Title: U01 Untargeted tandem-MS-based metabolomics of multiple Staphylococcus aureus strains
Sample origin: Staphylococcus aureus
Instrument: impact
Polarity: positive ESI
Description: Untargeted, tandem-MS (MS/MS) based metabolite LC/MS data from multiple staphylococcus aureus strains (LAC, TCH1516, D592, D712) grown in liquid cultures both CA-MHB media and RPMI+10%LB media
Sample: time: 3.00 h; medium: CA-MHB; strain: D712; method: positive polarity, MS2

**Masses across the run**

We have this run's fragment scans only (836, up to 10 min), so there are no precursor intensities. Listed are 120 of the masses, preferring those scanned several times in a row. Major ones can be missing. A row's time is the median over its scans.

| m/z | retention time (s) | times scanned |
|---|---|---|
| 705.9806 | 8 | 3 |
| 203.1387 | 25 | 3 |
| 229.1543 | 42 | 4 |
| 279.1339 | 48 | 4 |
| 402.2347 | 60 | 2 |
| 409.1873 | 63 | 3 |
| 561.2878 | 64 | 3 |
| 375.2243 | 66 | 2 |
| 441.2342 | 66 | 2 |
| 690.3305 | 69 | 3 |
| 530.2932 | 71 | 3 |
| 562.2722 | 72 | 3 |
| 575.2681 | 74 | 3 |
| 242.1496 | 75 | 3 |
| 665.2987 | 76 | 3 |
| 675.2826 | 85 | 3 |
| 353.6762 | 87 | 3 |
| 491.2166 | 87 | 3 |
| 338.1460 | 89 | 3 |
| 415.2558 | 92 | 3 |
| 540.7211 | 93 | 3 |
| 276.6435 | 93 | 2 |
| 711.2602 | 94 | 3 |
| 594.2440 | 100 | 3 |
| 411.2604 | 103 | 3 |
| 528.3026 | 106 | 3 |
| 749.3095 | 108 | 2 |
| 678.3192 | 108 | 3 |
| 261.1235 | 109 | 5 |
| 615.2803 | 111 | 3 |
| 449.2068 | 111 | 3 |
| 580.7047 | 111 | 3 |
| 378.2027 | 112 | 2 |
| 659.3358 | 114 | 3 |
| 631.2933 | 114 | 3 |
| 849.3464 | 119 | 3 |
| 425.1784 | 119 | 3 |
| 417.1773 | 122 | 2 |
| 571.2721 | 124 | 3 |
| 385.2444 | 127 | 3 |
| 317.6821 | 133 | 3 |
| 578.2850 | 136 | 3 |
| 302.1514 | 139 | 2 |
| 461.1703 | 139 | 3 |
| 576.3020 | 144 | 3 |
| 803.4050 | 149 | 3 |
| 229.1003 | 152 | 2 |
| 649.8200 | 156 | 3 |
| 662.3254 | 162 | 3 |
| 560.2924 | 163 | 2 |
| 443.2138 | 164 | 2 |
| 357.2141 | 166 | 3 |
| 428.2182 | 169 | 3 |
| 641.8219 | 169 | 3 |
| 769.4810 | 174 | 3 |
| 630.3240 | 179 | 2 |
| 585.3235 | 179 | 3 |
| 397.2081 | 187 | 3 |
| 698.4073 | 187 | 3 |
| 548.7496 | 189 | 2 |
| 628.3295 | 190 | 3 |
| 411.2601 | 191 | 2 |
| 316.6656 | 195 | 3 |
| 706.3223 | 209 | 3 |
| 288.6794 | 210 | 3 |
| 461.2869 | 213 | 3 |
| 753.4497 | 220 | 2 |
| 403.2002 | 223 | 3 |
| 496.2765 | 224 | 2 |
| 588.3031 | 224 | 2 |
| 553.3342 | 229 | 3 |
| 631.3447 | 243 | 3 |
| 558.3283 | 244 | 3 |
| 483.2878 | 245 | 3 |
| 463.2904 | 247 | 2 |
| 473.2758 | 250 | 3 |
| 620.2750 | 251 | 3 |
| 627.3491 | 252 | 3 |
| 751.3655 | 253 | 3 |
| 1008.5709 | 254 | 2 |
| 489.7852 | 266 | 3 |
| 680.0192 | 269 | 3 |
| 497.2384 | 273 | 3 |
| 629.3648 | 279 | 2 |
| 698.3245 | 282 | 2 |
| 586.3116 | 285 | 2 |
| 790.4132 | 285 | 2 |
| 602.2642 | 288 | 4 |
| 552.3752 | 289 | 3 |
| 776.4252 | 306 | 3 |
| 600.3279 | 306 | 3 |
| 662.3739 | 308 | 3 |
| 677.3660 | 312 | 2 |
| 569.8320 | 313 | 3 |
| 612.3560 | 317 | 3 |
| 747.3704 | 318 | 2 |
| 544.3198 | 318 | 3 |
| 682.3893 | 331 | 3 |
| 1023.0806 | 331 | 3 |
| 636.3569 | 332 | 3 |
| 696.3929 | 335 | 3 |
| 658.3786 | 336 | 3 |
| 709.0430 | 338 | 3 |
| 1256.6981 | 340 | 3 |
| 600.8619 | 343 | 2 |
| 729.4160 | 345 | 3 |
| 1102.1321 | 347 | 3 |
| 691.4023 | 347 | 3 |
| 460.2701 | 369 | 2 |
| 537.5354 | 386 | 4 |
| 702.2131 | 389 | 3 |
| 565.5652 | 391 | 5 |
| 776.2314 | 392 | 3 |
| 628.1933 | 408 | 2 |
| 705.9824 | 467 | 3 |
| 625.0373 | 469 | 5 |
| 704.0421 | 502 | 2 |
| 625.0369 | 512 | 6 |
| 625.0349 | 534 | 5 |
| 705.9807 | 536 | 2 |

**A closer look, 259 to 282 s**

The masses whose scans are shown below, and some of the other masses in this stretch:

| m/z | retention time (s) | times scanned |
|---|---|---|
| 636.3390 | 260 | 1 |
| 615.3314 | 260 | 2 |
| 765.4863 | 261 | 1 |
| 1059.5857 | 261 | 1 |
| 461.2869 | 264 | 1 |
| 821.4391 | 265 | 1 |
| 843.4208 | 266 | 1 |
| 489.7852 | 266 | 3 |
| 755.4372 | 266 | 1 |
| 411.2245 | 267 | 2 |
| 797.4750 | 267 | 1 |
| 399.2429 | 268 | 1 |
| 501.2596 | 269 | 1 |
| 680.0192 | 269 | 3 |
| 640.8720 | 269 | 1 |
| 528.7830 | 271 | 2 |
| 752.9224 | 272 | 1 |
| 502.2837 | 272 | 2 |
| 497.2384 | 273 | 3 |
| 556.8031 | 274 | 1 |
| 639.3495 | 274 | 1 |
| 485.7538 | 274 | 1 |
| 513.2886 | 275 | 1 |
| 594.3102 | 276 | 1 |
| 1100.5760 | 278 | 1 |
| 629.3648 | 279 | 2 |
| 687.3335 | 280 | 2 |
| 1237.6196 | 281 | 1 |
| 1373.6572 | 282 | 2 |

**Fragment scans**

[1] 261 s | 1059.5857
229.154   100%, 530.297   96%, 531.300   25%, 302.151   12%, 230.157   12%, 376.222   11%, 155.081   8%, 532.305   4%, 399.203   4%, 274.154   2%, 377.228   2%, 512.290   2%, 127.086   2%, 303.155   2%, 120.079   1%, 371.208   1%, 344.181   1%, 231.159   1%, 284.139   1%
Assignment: Composition C54H79N10O12+; not identified further.

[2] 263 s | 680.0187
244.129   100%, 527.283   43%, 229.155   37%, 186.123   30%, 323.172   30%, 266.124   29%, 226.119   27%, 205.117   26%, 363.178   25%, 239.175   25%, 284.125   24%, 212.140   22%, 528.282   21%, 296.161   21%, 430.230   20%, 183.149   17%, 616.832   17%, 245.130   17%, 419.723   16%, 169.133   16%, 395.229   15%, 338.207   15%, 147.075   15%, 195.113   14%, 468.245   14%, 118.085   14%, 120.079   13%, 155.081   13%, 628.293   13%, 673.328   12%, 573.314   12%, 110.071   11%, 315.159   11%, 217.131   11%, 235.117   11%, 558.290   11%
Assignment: Small ions: 147.075 C5H11N2O3+, 118.085 C5H12NO2+.

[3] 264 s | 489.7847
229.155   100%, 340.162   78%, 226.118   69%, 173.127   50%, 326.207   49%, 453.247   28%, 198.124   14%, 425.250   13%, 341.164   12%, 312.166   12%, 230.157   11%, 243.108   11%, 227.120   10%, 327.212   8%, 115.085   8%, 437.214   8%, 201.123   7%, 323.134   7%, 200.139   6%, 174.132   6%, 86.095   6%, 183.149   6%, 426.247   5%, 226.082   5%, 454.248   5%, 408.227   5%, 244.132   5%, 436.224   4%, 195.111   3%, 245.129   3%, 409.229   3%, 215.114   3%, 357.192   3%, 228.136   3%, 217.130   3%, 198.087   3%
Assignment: Small ions: 115.085 C5H11N2O+, 86.095 C5H12N+.

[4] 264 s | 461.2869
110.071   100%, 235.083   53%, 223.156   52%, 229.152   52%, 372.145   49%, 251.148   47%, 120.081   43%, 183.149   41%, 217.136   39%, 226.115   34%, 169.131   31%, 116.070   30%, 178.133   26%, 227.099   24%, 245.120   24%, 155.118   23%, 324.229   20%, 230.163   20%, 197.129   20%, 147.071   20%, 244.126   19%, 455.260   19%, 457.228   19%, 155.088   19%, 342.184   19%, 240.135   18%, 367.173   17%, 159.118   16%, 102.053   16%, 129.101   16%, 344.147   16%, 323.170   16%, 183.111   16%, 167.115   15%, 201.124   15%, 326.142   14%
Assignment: Small ions: 155.118 C8H15N2O+, 120.081 C8H10N+, 116.070 C5H10NO2+.

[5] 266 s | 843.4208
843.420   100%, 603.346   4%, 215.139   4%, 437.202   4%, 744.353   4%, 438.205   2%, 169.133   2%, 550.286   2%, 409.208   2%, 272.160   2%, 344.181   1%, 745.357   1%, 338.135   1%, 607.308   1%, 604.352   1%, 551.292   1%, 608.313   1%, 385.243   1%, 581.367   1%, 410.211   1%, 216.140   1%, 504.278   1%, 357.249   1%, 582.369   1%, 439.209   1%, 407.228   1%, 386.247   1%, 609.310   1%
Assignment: Likely formula C38H60N8O12 ([M+Na]+, ion C38H60N8NaO12+). Another ion of the same compound would help confirm this. Estimated probability 0.87.

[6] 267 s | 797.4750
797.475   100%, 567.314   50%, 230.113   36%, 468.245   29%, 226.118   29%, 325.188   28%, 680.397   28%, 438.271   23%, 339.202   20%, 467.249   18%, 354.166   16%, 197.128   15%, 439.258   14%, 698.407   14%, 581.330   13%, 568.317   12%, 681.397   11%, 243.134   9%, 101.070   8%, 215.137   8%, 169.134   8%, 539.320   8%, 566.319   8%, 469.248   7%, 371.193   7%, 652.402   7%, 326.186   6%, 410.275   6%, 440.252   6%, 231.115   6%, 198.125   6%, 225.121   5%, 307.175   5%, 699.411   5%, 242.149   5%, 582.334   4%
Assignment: Best ion formula, uncertain: C37H65N8O11+. Estimated probability 0.62.

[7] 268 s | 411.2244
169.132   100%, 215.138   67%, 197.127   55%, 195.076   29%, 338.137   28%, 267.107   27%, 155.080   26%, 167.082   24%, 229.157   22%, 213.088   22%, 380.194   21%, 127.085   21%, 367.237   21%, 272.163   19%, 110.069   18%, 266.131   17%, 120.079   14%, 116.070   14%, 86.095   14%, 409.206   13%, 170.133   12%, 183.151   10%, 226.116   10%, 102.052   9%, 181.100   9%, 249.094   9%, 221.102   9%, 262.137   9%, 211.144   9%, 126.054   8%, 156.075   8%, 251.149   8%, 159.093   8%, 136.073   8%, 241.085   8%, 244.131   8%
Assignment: Small ions: 116.070 C5H10NO2+, 86.095 C5H12N+.

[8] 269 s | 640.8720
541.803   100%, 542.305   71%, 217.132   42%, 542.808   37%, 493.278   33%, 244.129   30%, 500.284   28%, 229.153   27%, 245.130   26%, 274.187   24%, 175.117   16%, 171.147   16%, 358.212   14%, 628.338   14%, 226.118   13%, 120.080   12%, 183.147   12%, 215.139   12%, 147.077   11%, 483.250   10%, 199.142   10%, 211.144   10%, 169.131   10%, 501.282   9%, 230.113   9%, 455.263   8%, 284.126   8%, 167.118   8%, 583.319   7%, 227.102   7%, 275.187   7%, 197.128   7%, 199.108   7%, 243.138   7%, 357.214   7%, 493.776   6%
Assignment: Small ions: 167.118 C9H15N2O+, 120.080 C8H10N+.

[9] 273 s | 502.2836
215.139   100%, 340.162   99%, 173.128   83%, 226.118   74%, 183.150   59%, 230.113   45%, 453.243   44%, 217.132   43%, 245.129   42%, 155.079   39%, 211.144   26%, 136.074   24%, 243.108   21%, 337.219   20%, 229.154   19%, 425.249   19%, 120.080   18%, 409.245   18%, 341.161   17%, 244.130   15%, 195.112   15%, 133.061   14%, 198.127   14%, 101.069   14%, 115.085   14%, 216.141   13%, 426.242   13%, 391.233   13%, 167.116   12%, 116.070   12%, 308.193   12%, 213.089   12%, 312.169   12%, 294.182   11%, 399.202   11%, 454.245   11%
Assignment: Small ions: 116.070 C5H10NO2+, 115.085 C5H11N2O+, 101.069 C4H9N2O+.

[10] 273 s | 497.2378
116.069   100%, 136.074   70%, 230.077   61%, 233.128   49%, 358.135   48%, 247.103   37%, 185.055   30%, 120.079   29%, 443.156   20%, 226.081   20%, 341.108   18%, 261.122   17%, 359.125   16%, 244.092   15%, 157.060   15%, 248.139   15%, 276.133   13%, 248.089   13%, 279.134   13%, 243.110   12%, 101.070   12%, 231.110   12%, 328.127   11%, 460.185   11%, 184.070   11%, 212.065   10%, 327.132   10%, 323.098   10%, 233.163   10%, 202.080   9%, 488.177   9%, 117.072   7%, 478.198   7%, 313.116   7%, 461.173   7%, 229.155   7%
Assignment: Small ions: 116.069 C5H10NO2+, 101.070 C4H9N2O+.

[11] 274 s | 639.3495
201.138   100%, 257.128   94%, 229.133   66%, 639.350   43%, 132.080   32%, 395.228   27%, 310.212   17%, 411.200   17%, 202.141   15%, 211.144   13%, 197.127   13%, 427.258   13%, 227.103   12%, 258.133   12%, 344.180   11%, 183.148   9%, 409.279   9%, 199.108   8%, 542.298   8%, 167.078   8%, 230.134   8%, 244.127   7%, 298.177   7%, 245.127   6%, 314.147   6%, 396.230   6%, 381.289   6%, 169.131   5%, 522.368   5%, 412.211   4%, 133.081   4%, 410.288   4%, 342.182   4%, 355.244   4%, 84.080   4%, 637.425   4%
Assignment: Likely formula C33H46N6O7 ([M+H]+, ion C33H47N6O7+). Estimated probability 0.79.

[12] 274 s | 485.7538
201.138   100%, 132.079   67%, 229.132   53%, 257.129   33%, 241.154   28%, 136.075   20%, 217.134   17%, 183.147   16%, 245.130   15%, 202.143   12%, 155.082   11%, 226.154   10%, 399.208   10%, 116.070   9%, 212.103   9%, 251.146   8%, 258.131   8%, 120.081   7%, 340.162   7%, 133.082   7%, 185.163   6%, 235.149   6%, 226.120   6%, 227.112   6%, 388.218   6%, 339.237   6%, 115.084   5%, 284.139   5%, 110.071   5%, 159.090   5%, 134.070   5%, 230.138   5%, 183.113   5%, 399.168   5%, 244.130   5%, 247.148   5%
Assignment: Small ions: 120.081 C8H10N+, 116.070 C5H10NO2+.

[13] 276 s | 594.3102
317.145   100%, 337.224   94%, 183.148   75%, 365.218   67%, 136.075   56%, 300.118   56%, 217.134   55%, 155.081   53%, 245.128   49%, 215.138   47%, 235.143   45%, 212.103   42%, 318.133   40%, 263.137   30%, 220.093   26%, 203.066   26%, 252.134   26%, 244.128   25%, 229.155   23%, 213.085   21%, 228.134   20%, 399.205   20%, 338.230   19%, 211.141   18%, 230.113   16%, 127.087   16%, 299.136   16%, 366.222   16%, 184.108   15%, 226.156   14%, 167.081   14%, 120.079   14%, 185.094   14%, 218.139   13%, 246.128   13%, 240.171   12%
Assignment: Small ions: 127.087 C6H11N2O+.

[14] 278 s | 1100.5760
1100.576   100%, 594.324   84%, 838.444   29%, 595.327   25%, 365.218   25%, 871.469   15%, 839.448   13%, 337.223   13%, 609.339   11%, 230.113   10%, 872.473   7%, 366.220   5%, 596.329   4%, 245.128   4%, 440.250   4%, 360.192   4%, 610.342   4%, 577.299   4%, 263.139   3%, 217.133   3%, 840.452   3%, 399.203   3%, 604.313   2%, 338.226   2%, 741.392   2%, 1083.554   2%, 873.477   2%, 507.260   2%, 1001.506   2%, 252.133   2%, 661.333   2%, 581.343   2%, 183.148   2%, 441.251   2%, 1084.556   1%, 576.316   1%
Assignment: Composition C55H78N11O13+; not identified further. Estimated probability 0.98. Likely class: Carboxylic acids and derivatives.

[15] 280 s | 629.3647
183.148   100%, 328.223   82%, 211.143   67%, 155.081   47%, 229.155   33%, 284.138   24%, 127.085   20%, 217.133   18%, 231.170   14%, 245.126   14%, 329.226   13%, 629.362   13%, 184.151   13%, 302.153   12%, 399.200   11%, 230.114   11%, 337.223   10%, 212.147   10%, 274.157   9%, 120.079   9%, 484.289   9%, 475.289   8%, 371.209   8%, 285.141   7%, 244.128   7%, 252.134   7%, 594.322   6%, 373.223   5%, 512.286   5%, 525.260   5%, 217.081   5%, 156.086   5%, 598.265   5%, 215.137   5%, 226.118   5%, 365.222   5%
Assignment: Tentatively CCC(C)C(NC(=O)C1CCCN1C(=O)C(Cc1ccccc1)NC(=O)C1CCCN1C(=O)CN)C(=O)NC(C(=O)O)C(C)C or a related isomer (C32H48N6O7, [M+H]+). Estimated probability 0.52. Likely class: Polypeptides.
Chance of each structure for C32H48N6O7 [M+H]+:
CCC(C)C(NC(=O)C1CCCN1C(=O)C(Cc1ccccc1)NC(=O)C1CCCN1C(=O)CN)C(=O)NC(C(=O)O)C(C)C (0.42)
CC(C)CC(NC(=O)C1CCCN1C(=O)C(Cc1ccccc1)NC(=O)C1CCCN1C(=O)CN)C(=O)NC(C(=O)O)C(C)C (in silico) (0.07)
something else (0.51)

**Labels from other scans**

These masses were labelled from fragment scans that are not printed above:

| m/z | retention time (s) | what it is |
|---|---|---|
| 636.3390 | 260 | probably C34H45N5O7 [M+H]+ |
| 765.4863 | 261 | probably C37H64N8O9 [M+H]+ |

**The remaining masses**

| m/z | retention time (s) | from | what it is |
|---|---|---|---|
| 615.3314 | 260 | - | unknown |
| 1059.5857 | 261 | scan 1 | probably C54H79N10O12+ |
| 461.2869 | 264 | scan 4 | unknown |
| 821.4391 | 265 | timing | probably [M+H]+ of the molecule that gives 843.4208 (C38H60N8O12) |
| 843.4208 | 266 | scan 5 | probably C38H60N8O12 [M+Na]+ |
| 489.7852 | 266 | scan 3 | unknown |
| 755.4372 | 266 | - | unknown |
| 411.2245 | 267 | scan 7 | unknown |
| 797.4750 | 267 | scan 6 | tentatively C37H65N8O11+ |
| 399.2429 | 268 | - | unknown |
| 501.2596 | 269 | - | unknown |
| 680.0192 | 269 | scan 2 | unknown |
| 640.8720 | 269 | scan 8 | unknown |
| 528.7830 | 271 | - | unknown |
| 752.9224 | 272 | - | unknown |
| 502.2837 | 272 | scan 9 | unknown |
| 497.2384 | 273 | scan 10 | unknown |
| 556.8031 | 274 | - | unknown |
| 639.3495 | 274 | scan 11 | probably C33H46N6O7 [M+H]+ |
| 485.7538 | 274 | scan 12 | unknown |
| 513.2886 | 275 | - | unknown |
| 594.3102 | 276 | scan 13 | unknown |
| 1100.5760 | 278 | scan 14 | C55H78N11O13+ |
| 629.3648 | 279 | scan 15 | tentatively CCC(C)C(NC(=O)C1CCCN1C(=O)C(Cc1ccccc1)NC(=O)C1CCCN1C(=O)CN)C(=O)NC(C(=O)O)C(C)C or an isomer, C32H48N6O7 [M+H]+ |
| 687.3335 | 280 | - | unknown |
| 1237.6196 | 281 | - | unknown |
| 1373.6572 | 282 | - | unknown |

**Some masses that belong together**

- At 266 s, 2 masses probably come from one molecule, C38H60N8O12: 843.4208 [M+Na]+ and 821.4391 [M+H]+.